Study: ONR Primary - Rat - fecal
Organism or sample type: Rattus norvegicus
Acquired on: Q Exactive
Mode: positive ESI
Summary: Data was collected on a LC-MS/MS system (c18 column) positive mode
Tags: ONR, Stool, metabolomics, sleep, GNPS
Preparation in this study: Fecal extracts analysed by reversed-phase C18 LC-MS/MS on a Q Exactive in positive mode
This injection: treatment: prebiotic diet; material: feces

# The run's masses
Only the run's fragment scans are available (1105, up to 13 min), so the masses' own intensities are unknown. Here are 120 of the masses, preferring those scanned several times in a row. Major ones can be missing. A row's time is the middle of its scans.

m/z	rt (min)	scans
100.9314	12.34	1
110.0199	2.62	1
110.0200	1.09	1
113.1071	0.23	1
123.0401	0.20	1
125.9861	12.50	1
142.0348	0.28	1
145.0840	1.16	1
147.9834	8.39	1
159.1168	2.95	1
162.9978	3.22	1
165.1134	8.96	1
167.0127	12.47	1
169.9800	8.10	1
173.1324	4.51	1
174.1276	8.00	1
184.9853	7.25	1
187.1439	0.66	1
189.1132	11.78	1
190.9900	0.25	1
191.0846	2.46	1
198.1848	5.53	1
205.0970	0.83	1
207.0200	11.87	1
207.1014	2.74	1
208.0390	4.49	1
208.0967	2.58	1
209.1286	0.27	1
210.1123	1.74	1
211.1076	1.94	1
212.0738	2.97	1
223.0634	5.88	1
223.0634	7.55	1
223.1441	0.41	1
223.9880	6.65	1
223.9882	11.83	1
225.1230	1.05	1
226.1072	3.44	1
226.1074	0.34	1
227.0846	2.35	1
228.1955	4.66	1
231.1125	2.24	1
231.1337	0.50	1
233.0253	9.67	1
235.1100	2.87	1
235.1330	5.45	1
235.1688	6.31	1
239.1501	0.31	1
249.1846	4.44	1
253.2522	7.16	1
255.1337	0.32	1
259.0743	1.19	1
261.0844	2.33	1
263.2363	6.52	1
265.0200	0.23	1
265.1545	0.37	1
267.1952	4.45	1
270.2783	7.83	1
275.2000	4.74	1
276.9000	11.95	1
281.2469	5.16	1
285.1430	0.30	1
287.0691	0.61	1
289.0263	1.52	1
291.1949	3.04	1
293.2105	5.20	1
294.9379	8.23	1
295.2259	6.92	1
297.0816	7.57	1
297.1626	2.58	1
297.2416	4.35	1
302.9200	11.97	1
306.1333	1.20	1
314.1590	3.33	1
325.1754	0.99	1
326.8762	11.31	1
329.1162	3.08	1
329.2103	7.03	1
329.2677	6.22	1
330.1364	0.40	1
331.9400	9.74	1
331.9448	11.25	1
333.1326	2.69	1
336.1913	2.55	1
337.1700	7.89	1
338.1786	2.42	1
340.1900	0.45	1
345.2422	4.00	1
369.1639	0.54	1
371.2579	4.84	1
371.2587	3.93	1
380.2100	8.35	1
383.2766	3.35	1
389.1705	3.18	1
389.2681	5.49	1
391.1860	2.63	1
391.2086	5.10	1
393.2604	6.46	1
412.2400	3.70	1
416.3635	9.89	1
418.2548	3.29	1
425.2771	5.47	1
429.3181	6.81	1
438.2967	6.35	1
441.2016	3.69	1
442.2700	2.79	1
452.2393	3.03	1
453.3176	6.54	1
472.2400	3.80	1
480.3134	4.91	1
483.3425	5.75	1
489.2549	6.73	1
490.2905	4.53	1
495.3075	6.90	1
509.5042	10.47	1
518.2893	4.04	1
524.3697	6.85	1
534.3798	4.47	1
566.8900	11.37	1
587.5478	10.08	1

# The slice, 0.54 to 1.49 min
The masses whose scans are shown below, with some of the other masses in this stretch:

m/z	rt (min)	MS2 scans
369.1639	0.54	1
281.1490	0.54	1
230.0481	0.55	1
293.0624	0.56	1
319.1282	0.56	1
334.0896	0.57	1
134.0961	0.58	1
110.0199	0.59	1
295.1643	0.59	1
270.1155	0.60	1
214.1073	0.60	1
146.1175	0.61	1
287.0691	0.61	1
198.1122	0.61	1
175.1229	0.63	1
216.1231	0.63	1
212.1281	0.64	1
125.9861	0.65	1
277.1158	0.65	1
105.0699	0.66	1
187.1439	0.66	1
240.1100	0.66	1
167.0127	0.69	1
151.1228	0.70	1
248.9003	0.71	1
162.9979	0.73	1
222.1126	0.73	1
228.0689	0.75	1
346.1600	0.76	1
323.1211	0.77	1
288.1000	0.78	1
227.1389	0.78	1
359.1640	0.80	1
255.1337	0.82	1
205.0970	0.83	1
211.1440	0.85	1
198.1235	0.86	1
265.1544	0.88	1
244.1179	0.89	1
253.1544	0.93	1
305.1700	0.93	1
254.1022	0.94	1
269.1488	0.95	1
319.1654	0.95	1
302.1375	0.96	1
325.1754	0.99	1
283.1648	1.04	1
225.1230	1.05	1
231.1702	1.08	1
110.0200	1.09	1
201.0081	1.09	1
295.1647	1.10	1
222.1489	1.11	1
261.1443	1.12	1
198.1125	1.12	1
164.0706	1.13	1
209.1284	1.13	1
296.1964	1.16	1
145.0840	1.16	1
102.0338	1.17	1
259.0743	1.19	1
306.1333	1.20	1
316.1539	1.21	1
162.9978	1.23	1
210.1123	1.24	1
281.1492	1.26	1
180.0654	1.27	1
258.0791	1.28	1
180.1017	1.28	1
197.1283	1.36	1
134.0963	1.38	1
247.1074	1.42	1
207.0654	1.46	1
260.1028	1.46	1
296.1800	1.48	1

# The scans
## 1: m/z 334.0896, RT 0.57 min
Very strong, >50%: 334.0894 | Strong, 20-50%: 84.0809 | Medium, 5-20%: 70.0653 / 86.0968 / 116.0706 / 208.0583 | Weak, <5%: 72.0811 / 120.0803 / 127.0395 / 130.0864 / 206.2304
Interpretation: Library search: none. Candidate ion formulas, none certain: C14H17NNaO7+, score 0.48. Small ions: 130.0864 C6H12NO2+, 127.0395 C6H7O3+, 120.0803 C8H10N+, 116.0706 C5H10NO2+, 86.0968 C5H12N+, 84.0809 C5H10N+, 72.0811 C4H10N+, 70.0653 C4H8N+. Possible markers: 86.0968 (leucine or isoleucine immonium), 84.0809 (lysine or pipecolate immonium), 70.0653 (proline immonium).

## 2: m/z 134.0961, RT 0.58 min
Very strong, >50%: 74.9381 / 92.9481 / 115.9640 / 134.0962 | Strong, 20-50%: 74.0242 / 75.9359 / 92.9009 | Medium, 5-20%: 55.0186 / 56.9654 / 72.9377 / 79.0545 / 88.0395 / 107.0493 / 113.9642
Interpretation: The ion is C9H12N+. This scan alone may not settle the call. Some main peaks are unassigned, so the spectrum may be mixed.

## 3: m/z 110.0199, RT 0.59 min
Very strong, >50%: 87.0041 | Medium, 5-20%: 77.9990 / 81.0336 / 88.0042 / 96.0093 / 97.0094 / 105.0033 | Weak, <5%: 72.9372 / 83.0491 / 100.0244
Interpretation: Reads as inorganic or metal-containing ion. (p = 0.91)

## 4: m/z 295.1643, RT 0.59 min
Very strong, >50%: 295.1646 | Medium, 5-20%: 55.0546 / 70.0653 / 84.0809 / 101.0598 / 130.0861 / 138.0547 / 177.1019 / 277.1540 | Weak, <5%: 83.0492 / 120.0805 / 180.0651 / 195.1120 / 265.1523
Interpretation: Tentative composition C15H23N2O4+. (p = 0.78).
Assigned peaks:
295.1646 = C15H23N2O4+ precursor
277.1540 = C15H21N2O3+ loss of H2O
195.1120 = C10H15N2O2+
180.0651 = C9H10NO3+
177.1019 = C10H13N2O+
138.0547 = C7H8NO2+
130.0861 = C6H12NO2+
120.0805 = C8H10N+
101.0598 = C5H9O2+
84.0809 = C5H10N+
83.0492 = C5H7O+
70.0653 = C4H8N+
55.0546 = C4H7+

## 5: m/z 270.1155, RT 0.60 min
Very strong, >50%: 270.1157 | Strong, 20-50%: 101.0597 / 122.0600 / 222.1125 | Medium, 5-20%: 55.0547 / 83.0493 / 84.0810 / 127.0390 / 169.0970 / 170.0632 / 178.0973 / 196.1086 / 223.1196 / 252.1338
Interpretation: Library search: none. Candidate ion formulas, none certain: C13H20NO3S+, score 0.71. Top candidate: [M+H]+ of C13H19NO3S. Under C13H20NO3S+: peaks explained: 222.1125 C12H16NO3+, 170.0632 C8H12NOS+, 127.0390 C6H7O3+, 122.0600 C7H8NO+, 101.0597 C5H9O2+, 84.0810 C5H10N+, 83.0493 C5H7O+, 55.0547 C4H7+. Neutral losses: CH4S to 222.1125.

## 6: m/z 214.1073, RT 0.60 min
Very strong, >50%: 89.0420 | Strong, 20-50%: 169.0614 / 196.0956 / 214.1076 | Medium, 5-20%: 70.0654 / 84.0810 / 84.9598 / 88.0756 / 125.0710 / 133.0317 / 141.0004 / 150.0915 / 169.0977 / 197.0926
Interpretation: The ion is C10H16NO4+. This scan alone may not settle the call. Some main peaks are unassigned, so the spectrum may be mixed.

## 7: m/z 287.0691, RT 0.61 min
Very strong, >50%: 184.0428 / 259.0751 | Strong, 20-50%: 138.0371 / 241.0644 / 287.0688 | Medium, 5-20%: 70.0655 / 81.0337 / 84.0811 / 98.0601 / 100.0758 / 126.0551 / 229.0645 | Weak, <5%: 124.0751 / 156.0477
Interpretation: The ion is C11H15N2O5S+. (p = 0.99).
Assigned peaks:
287.0688 = C11H15N2O5S+ precursor
259.0751 = C10H15N2O4S+ loss of CO
241.0644 = C10H13N2O3S+ loss of CH2O2
229.0645 = C9H13N2O3S+ loss of C2H2O2
184.0428 = C8H10NO2S+
156.0477 = C7H10NOS+
138.0371 = C7H8NS+
126.0551 = C6H8NO2+
124.0751 = C7H10NO+
100.0758 = C5H10NO+
98.0601 = C5H8NO+
84.0811 = C5H10N+
81.0337 = C5H5O+
70.0655 = C4H8N+

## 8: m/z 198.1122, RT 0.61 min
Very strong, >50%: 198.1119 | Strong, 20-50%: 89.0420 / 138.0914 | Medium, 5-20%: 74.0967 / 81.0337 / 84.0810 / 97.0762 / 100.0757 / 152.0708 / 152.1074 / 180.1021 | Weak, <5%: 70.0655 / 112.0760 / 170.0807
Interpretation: The ion is C10H16NO3+. (p = 0.99).
Assigned peaks:
198.1119 = C10H16NO3+ precursor
180.1021 = C10H14NO2+ loss of H2O
170.0807 = C8H12NO3+ loss of C2H4
152.1074 = C9H14NO+ loss of CH2O2
152.0708 = C8H10NO2+ loss of C2H6O
138.0914 = C8H12NO+ loss of C2H4O2
112.0760 = C6H10NO+ loss of C4H6O2
100.0757 = C5H10NO+ loss of C5H6O2
84.0810 = C5H10N+
81.0337 = C5H5O+
74.0967 = C4H12N+
70.0655 = C4H8N+

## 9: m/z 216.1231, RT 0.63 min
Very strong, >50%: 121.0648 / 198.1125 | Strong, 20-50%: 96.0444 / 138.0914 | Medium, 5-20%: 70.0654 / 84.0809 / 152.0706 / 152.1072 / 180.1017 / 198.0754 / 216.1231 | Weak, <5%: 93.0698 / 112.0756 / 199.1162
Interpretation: C10H18NO4+; most likely C10H17NO4 as [M+H]+. No structure assigned. (p = 0.84).
Assigned peaks:
216.1231 = C10H18NO4+ precursor
198.1125 = C10H16NO3+ loss of H2O
180.1017 = C10H14NO2+ loss of 2 H2O
152.1072 = C9H14NO+ loss of CH2O2 + H2O
152.0706 = C8H10NO2+
138.0914 = C8H12NO+ loss of C2H6O3
121.0648 = C8H9O+
112.0756 = C6H10NO+
96.0444 = C5H6NO+
93.0698 = C7H9+
84.0809 = C5H10N+
70.0654 = C4H8N+

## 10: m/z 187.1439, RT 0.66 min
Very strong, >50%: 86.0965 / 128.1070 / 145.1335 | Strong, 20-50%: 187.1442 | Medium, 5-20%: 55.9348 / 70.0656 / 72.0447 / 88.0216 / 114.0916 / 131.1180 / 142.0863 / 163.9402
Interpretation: C9H18N2O2, seen as [M+H]+. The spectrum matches N-(5-acetamidopentyl)acetamide, N(CCCCCNC(C)=O)C(C)=O (MSI level 2). Stereochemistry is not determined. Class: Organic acids and derivatives > Carboxylic acids and derivatives.
Assigned peaks:
187.1442 = C9H19N2O2+ precursor
145.1335 = C7H17N2O+ loss of C2H2O
131.1180 = C6H15N2O+ loss of C3H4O
128.1070 = C7H14NO+ (*CCCCCNC(C)=O)
114.0916 = C6H12NO+ (*CCCCNC(C)=O)
86.0965 = C5H12N+
72.0447 = C3H6NO+

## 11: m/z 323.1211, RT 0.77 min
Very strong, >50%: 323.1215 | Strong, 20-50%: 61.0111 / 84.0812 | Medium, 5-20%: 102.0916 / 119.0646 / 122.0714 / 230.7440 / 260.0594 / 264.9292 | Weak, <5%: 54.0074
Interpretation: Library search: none. Formula: undetermined. Small ions: 102.0916 C5H12NO+, 84.0812 C5H10N+. Possible markers: 84.0812 (lysine or pipecolate immonium).

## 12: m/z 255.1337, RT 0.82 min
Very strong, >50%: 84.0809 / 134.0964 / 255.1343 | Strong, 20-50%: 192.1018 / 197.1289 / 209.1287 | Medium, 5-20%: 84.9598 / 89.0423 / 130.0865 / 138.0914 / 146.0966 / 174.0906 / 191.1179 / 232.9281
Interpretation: C12H19N2O4+; most likely C12H18N2O4 as [M+H]+. No structure assigned. (p = 0.97).
Candidates for C12H18N2O4 [M+H]+, with the chance of each:
pyrraline, NC(CCCCn1c(C=O)ccc1CO)C(=O)O (0.09)
NC(CCCCn1cccc1C(=O)CO)C(=O)O (in silico) (0.05)
none of these (0.86)
Assigned peaks:
255.1343 = C12H19N2O4+ precursor
209.1287 = C11H17N2O2+ loss of CH2O2
197.1289 = C10H17N2O2+ loss of C2H2O2
192.1018 = C11H14NO2+ loss of CH5NO2
191.1179 = C11H15N2O+ loss of CH2O2 + H2O
174.0906 = C11H12NO+
146.0966 = C10H12N+
138.0914 = C8H12NO+
134.0964 = C9H12N+
130.0865 = C6H12NO2+
84.0809 = C5H10N+

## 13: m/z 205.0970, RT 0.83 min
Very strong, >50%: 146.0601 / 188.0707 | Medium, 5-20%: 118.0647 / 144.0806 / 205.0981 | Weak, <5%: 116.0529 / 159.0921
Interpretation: Putatively Tryptophan (C11H12N2O2, [M+H]+): NC(Cc1c[nH]c2ccccc12)C(=O)O Ambiguous: O=C(O)CNCc1c[nH]c2ccccc12 fits too. Belongs to Organoheterocyclic compounds / Indoles and derivatives.
Assigned peaks:
205.0981 = C11H13N2O2+ precursor
188.0707 = C11H10NO2+ loss of NH3
159.0921 = C10H11N2+ loss of CH2O2
146.0601 = C9H8NO+ loss of C2H5NO
144.0806 = C10H10N+ loss of CH3NO2
118.0647 = C8H8N+ loss of C3H5NO2

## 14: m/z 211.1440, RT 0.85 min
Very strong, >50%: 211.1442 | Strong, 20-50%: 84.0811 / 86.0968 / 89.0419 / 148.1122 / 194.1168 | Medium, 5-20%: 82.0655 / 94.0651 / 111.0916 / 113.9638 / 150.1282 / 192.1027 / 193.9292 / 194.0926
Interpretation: The ion is C11H19N2O2+. (p = 0.98).
Assigned peaks:
211.1442 = C11H19N2O2+ precursor
194.1168 = C11H16NO2+ loss of NH3
150.1282 = C10H16N+ loss of CH3NO2
148.1122 = C10H14N+ loss of CH5NO2
111.0916 = C6H11N2+
94.0651 = C6H8N+
86.0968 = C5H12N+
84.0811 = C5H10N+
82.0655 = C5H8N+

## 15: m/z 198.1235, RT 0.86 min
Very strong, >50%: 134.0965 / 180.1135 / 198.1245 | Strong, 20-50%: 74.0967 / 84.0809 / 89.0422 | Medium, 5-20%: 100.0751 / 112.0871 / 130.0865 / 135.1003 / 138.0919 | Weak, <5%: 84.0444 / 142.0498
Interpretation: C9H16N3O2+; most likely C9H15N3O2 as [M+H]+. No structure assigned. (p = 0.80).
Candidates for C9H15N3O2 [M+H]+, with the chance of each:
O=C(O)CCCNCCc1cnc[nH]1 (in silico) (0.19)
none of these (0.81)
Assigned peaks:
198.1245 = C9H16N3O2+ precursor
180.1135 = C9H14N3O+ loss of H2O
138.0919 = C8H12NO+ loss of CH4N2O
130.0865 = C6H12NO2+ loss of C3H4N2
112.0871 = C5H10N3+ loss of C4H6O2
100.0751 = C5H10NO+ loss of C4H6N2O
84.0809 = C5H10N+
84.0444 = C4H6NO+
74.0967 = C4H12N+

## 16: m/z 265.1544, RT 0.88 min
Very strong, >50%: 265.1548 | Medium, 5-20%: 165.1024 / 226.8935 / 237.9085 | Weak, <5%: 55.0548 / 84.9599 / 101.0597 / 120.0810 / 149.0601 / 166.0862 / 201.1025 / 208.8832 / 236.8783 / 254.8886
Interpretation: The ion is C14H21N2O3+. (p = 0.99).
Assigned peaks:
265.1548 = C14H21N2O3+ precursor
201.1025 = C12H13N2O+
166.0862 = C9H12NO2+ loss of C5H9NO
165.1024 = C9H13N2O+
149.0601 = C9H9O2+
120.0810 = C8H10N+
101.0597 = C5H9O2+
55.0548 = C4H7+

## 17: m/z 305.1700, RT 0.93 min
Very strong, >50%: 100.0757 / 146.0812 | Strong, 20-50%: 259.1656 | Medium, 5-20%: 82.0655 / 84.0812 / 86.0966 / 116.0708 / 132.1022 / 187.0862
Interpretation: C13H25N2O6+; most likely C13H24N2O6 as [M+H]+. No structure assigned. (p = 0.98). Likely class: Carboxylic acids and derivatives.
Candidates for C13H24N2O6 [M+H]+, with the chance of each:
CCC(C)C(NC(=O)C(NC(C)C(=O)O)C(C)O)C(=O)O (in silico) (0.05)
CCC(C)C(NC(=O)C(C)NC(C(=O)O)C(C)O)C(=O)O (in silico) (0.05)
none of these (0.90)
Assigned peaks:
259.1656 = C12H23N2O4+ loss of CH2O2
187.0862 = C11H11N2O+
146.0812 = C6H12NO3+
132.1022 = C6H14NO2+
116.0708 = C5H10NO2+
100.0757 = C5H10NO+
86.0966 = C5H12N+
84.0812 = C5H10N+
82.0655 = C5H8N+

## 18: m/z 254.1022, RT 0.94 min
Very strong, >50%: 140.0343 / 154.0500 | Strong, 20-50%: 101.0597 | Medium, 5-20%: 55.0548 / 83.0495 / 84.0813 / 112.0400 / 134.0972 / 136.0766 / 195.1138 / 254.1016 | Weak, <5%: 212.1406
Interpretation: The ion is C12H16NO5+. (p = 0.99).
Assigned peaks:
254.1016 = C12H16NO5+ precursor
154.0500 = C7H8NO3+
140.0343 = C6H6NO3+
136.0766 = C8H10NO+
134.0972 = C9H12N+
112.0400 = C5H6NO2+
101.0597 = C5H9O2+
84.0813 = C5H10N+
83.0495 = C5H7O+
55.0548 = C4H7+

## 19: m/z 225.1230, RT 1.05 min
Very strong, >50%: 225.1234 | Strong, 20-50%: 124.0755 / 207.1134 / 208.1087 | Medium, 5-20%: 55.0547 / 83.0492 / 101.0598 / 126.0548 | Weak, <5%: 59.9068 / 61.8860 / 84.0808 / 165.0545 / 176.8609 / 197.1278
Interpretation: The ion is C11H17N2O3+. (p = 0.98).
Assigned peaks:
225.1234 = C11H17N2O3+ precursor
207.1134 = C11H15N2O2+ loss of H2O
197.1278 = C10H17N2O2+ loss of CO
165.0545 = C9H9O3+ loss of C2H8N2
126.0548 = C6H8NO2+ loss of C5H9NO
124.0755 = C7H10NO+
101.0598 = C5H9O2+
84.0808 = C5H10N+
83.0492 = C5H7O+
55.0547 = C4H7+

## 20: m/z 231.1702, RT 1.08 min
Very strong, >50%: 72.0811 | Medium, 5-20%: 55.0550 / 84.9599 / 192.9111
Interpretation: C11H23N2O3+; most likely C11H22N2O3 as [M+H]+. No structure assigned. (p = 0.96). Likely class: Carboxylic acids and derivatives.
Candidates for C11H22N2O3 [M+H]+, with the chance of each:
Valylleucine, CC(C)CC(NC(=O)C(N)C(C)C)C(=O)O (0.08)
ValylIsoleucine, CCC(C)C(NC(=O)C(N)C(C)C)C(=O)O (0.05)
none of these (0.87)
Assigned peaks:
72.0811 = C4H10N+
55.0550 = C4H7+

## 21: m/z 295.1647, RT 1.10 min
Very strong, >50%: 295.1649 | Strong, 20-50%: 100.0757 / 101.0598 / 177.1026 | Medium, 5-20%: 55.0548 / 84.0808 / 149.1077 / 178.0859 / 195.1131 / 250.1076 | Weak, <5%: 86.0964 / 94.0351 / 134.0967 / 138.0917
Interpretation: The ion is C15H23N2O4+. (p = 0.95).
Assigned peaks:
295.1649 = C15H23N2O4+ precursor
250.1076 = C13H16NO4+ loss of C2H7N
195.1131 = C10H15N2O2+
178.0859 = C10H12NO2+
177.1026 = C10H13N2O+
149.1077 = C9H13N2+
138.0917 = C8H12NO+
134.0967 = C9H12N+
101.0598 = C5H9O2+
100.0757 = C5H10NO+
86.0964 = C5H12N+
84.0808 = C5H10N+
55.0548 = C4H7+

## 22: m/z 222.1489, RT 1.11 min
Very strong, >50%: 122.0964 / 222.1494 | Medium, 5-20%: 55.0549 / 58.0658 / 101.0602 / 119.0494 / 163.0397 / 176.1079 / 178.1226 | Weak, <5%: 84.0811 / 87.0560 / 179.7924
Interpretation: The ion is C13H20NO2+. (p = 0.96).
Assigned peaks:
222.1494 = C13H20NO2+ precursor
178.1226 = C11H16NO+ loss of C2H4O
176.1079 = C11H14NO+ loss of C2H6O
122.0964 = C8H12N+
119.0494 = C8H7O+
101.0602 = C5H9O2+
84.0811 = C5H10N+
58.0658 = C3H8N+
55.0549 = C4H7+

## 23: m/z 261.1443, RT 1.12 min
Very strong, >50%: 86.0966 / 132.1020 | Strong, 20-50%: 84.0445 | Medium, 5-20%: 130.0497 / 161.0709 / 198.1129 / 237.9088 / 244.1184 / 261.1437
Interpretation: Neutral formula C11H20N2O5 ([M+H]+); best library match gamma-Glutamylleucine, SMILES CC(C)CC(N=C(O)CCC(N)C(=O)O)C(=O)O. A positional isomer or stereoisomer could give the same spectrum. Class: Organic acids and derivatives > Carboxylic acids and derivatives.
Assigned peaks:
261.1437 = C11H21N2O5+ precursor
244.1184 = C11H18NO5+ loss of NH3
198.1129 = C10H16NO3+ loss of CH5NO2
132.1020 = C6H14NO2+
130.0497 = C5H8NO3+
86.0966 = C5H12N+
84.0445 = C4H6NO+

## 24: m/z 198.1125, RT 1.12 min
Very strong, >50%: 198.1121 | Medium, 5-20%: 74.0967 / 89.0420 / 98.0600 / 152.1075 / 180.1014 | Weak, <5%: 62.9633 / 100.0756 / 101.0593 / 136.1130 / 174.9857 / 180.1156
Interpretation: The ion is C10H16NO3+. (p = 1.00).
Assigned peaks:
198.1121 = C10H16NO3+ precursor
180.1014 = C10H14NO2+ loss of H2O
152.1075 = C9H14NO+ loss of CH2O2
136.1130 = C9H14N+ loss of CH2O3
101.0593 = C5H9O2+ loss of C5H7NO
100.0756 = C5H10NO+ loss of C5H6O2
98.0600 = C5H8NO+
74.0967 = C4H12N+

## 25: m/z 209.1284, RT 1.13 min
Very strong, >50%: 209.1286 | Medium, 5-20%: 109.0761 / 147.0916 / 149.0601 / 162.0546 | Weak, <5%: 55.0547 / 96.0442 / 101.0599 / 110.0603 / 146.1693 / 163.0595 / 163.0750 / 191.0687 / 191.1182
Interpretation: The ion is C11H17N2O2+. (p = 0.97).
Assigned peaks:
209.1286 = C11H17N2O2+ precursor
191.1182 = C11H15N2O+ loss of H2O
163.0750 = C10H11O2+ loss of CH6N2
149.0601 = C9H9O2+ loss of C2H8N2
147.0916 = C9H11N2+ loss of C2H6O2
110.0603 = C6H8NO+ loss of C5H9NO
109.0761 = C6H9N2+
101.0599 = C5H9O2+
96.0442 = C5H6NO+
55.0547 = C4H7+

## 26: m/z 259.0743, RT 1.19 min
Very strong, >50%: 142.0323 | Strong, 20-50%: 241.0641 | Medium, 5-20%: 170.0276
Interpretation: C10H15N2O4S+; most likely C10H14N2O4S as [M+H]+. No structure assigned. (p = 0.97). Likely class: Carboxylic acids and derivatives.
Assigned peaks:
241.0641 = C10H13N2O3S+ loss of H2O
170.0276 = C7H8NO2S+ loss of C3H7NO2
142.0323 = C6H8NOS+

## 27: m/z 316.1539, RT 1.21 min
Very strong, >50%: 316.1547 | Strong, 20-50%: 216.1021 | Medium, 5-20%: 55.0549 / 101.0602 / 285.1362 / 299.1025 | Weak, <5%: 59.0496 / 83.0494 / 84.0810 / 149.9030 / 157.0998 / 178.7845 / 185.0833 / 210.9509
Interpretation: The ion is C18H22NO4+. (p = 0.98).
Assigned peaks:
316.1547 = C18H22NO4+ precursor
285.1362 = C17H19NO3+•
216.1021 = C13H14NO2+
185.0833 = C12H11NO+•
101.0602 = C5H9O2+
84.0810 = C5H10N+
83.0494 = C5H7O+
59.0496 = C3H7O+
55.0549 = C4H7+

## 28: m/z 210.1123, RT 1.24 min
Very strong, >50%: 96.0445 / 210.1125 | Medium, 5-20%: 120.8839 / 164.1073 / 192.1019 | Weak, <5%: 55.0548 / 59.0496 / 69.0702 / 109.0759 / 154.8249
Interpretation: Tentative composition C11H16NO3+. (p = 0.58).
Candidates for C11H15NO3 [M+H]+, with the chance of each:
6-(4-oxo-1-pyridinyl)hexanoic acid, O=C(O)CCCCCn1ccc(=O)cc1 (0.11)
6-pyridin-3-yloxyhexanoic acid, O=C(O)CCCCCOc1cccnc1 (0.05)
none of these (0.84)
Assigned peaks:
210.1125 = C11H16NO3+ precursor
192.1019 = C11H14NO2+ loss of H2O
164.1073 = C10H14NO+ loss of CH2O2
96.0445 = C5H6NO+
69.0702 = C5H9+
59.0496 = C3H7O+
55.0548 = C4H7+

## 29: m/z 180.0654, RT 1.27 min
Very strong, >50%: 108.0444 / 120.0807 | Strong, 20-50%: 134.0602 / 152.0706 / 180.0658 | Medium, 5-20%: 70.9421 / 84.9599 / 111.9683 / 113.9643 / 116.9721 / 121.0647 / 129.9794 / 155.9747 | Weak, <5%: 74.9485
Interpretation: The ion is C9H10NO3+. (p = 0.99).
Candidates, with the chance of each:
2-[2-formyl-5-(hydroxymethyl)pyrrol-1-yl]propanoic acid, CC(C(=O)O)n1c(C=O)ccc1CO as [M+H-H2O]+ (in silico) (0.12)
CC1C(=O)OCc2ccc(C=O)n21 as [M+H]+ (0.08)
none of these (0.80)
Assigned peaks:
180.0658 = C9H10NO3+ precursor
152.0706 = C8H10NO2+ loss of CO
134.0602 = C8H8NO+ loss of CH2O2
121.0647 = C8H9O+ loss of CHNO2
108.0444 = C6H6NO+ loss of C3H4O2

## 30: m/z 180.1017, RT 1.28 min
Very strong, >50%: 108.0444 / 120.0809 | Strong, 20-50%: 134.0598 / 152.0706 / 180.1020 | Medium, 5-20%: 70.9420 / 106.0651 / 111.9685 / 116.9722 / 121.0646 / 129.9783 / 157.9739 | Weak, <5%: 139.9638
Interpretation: C10H14NO2+; most likely C10H13NO2 as [M+H]+. No structure assigned. (p = 0.95).
Candidates for C10H13NO2 [M+H]+, with the chance of each:
N-[4-(2-hydroxyethyl)phenyl]acetamide, CC(=O)Nc1ccc(CCO)cc1 (0.06)
Methyl l-phenylalaninate, COC(=O)C(N)Cc1ccccc1 (0.04)
none of these (0.90)
Assigned peaks:
180.1020 = C10H14NO2+ precursor
152.0706 = C8H10NO2+ loss of C2H4
134.0598 = C8H8NO+ loss of C2H6O
121.0646 = C8H9O+ loss of C2H5NO
120.0809 = C8H10N+ loss of C2H4O2
108.0444 = C6H6NO+ loss of C4H8O
106.0651 = C7H8N+ loss of C3H6O2

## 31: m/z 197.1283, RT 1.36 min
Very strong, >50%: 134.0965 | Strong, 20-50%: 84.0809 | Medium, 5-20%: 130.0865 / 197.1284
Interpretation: The ion is C10H17N2O2+. (p = 1.00). Likely class: Carboxylic acids and derivatives.
Assigned peaks:
197.1284 = C10H17N2O2+ precursor
134.0965 = C9H12N+ loss of CH5NO2
130.0865 = C6H12NO2+ loss of C4H5N
84.0809 = C5H10N+

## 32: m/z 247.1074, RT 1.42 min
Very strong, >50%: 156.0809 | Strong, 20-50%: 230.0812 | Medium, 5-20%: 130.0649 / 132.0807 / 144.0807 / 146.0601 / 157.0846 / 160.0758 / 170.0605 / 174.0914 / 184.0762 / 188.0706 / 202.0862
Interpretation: C13H15N2O3+; most likely C13H14N2O3 as [M+H]+. No structure assigned. (p = 0.94).
Candidates for C13H14N2O3 [M+H]+, with the chance of each:
O=C(O)C1Cc2c([nH]c3ccccc23)C(CO)N1 (0.43)
2-amino-5-(1H-indol-3-yl)-4-oxopentanoic acid, NC(CC(=O)Cc1c[nH]c2ccccc12)C(=O)O (0.04)
none of these (0.53)
Assigned peaks:
230.0812 = C13H12NO3+ loss of NH3
202.0862 = C12H12NO2+ loss of CH3NO
188.0706 = C11H10NO2+ loss of C2H5NO
184.0762 = C12H10NO+ loss of CH5NO2
174.0914 = C11H12NO+ loss of C2H3NO2
170.0605 = C11H8NO+ loss of C2H7NO2
160.0758 = C10H10NO+ loss of C3H5NO2
156.0809 = C11H10N+ loss of C2H5NO3
146.0601 = C9H8NO+
144.0807 = C10H10N+
132.0807 = C9H10N+
130.0649 = C9H8N+

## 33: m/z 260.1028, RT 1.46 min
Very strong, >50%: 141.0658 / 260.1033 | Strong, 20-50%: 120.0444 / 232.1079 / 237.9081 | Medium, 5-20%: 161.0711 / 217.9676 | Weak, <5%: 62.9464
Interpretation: Tentative composition C13H14N3O3+. (p = 0.60).
Assigned peaks:
260.1033 = C13H14N3O3+ precursor
232.1079 = C12H14N3O2+ loss of CO
161.0711 = C9H9N2O+ loss of C4H5NO2
141.0658 = C6H9N2O2+
120.0444 = C7H6NO+

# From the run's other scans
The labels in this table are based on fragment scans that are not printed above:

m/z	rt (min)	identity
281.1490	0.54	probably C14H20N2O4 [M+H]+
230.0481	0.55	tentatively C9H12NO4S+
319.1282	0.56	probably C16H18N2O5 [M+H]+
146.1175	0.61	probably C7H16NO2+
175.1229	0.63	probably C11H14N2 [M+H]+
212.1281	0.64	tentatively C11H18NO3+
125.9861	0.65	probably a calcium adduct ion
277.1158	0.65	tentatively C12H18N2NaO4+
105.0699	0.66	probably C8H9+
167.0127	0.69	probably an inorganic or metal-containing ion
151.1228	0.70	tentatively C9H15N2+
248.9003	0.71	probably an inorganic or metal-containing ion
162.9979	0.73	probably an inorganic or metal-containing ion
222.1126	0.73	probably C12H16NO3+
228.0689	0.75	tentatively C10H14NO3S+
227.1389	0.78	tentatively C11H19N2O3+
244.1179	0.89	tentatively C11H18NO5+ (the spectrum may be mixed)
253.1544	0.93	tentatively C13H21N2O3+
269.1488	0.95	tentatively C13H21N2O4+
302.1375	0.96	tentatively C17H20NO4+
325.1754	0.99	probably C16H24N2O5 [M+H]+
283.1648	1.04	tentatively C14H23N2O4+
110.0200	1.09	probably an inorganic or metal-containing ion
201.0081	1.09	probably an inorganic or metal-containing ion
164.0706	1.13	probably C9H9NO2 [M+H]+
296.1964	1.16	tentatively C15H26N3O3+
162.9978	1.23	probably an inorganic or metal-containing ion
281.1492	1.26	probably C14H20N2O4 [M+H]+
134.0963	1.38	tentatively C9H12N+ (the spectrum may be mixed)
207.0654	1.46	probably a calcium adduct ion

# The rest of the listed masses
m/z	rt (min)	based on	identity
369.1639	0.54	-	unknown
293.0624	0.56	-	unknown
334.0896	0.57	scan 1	unknown
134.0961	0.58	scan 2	probably C9H12N+ (the spectrum may be mixed)
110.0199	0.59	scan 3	probably an inorganic or metal-containing ion
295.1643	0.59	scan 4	tentatively C15H23N2O4+
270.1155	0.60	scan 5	unknown
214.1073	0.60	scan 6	probably C10H16NO4+ (the spectrum may be mixed)
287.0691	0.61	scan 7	C11H15N2O5S+
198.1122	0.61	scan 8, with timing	probably [M+H-H2O]+ of the molecule that gives 216.1231 (C10H17NO4)
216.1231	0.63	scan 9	probably C10H17NO4 [M+H]+
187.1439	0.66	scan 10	putatively N-(5-acetamidopentyl)acetamide, C9H18N2O2 [M+H]+
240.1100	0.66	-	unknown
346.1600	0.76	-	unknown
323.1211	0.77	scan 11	unknown
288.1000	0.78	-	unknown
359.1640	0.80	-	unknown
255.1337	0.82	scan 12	probably C12H18N2O4 [M+H]+
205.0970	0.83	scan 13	putatively Tryptophan or an isomer, C11H12N2O2 [M+H]+
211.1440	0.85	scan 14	C11H19N2O2+
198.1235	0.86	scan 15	probably C9H15N3O2 [M+H]+
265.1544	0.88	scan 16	C14H21N2O3+
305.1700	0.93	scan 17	probably C13H24N2O6 [M+H]+
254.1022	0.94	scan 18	C12H16NO5+
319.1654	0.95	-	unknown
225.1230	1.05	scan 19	C11H17N2O3+
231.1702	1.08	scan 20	probably C11H22N2O3 [M+H]+
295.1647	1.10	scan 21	C15H23N2O4+
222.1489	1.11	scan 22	C13H20NO2+
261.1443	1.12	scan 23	putatively gamma-Glutamylleucine or an isomer, C11H20N2O5 [M+H]+
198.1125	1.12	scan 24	C10H16NO3+
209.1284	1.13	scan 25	C11H17N2O2+
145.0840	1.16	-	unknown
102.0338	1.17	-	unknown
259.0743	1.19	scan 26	probably C10H14N2O4S [M+H]+
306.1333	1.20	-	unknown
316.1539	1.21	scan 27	C18H22NO4+
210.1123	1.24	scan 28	tentatively C11H16NO3+
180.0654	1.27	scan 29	C9H10NO3+
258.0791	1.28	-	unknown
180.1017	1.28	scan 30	probably C10H13NO2 [M+H]+
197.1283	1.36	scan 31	C10H17N2O2+
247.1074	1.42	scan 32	probably C13H14N2O3 [M+H]+
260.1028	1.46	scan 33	tentatively C13H14N3O3+
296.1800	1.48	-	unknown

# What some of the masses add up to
- At 0.63 min, 2 masses probably come from one molecule, C10H17NO4: 216.1231 [M+H]+ and 198.1122 [M+H-H2O]+.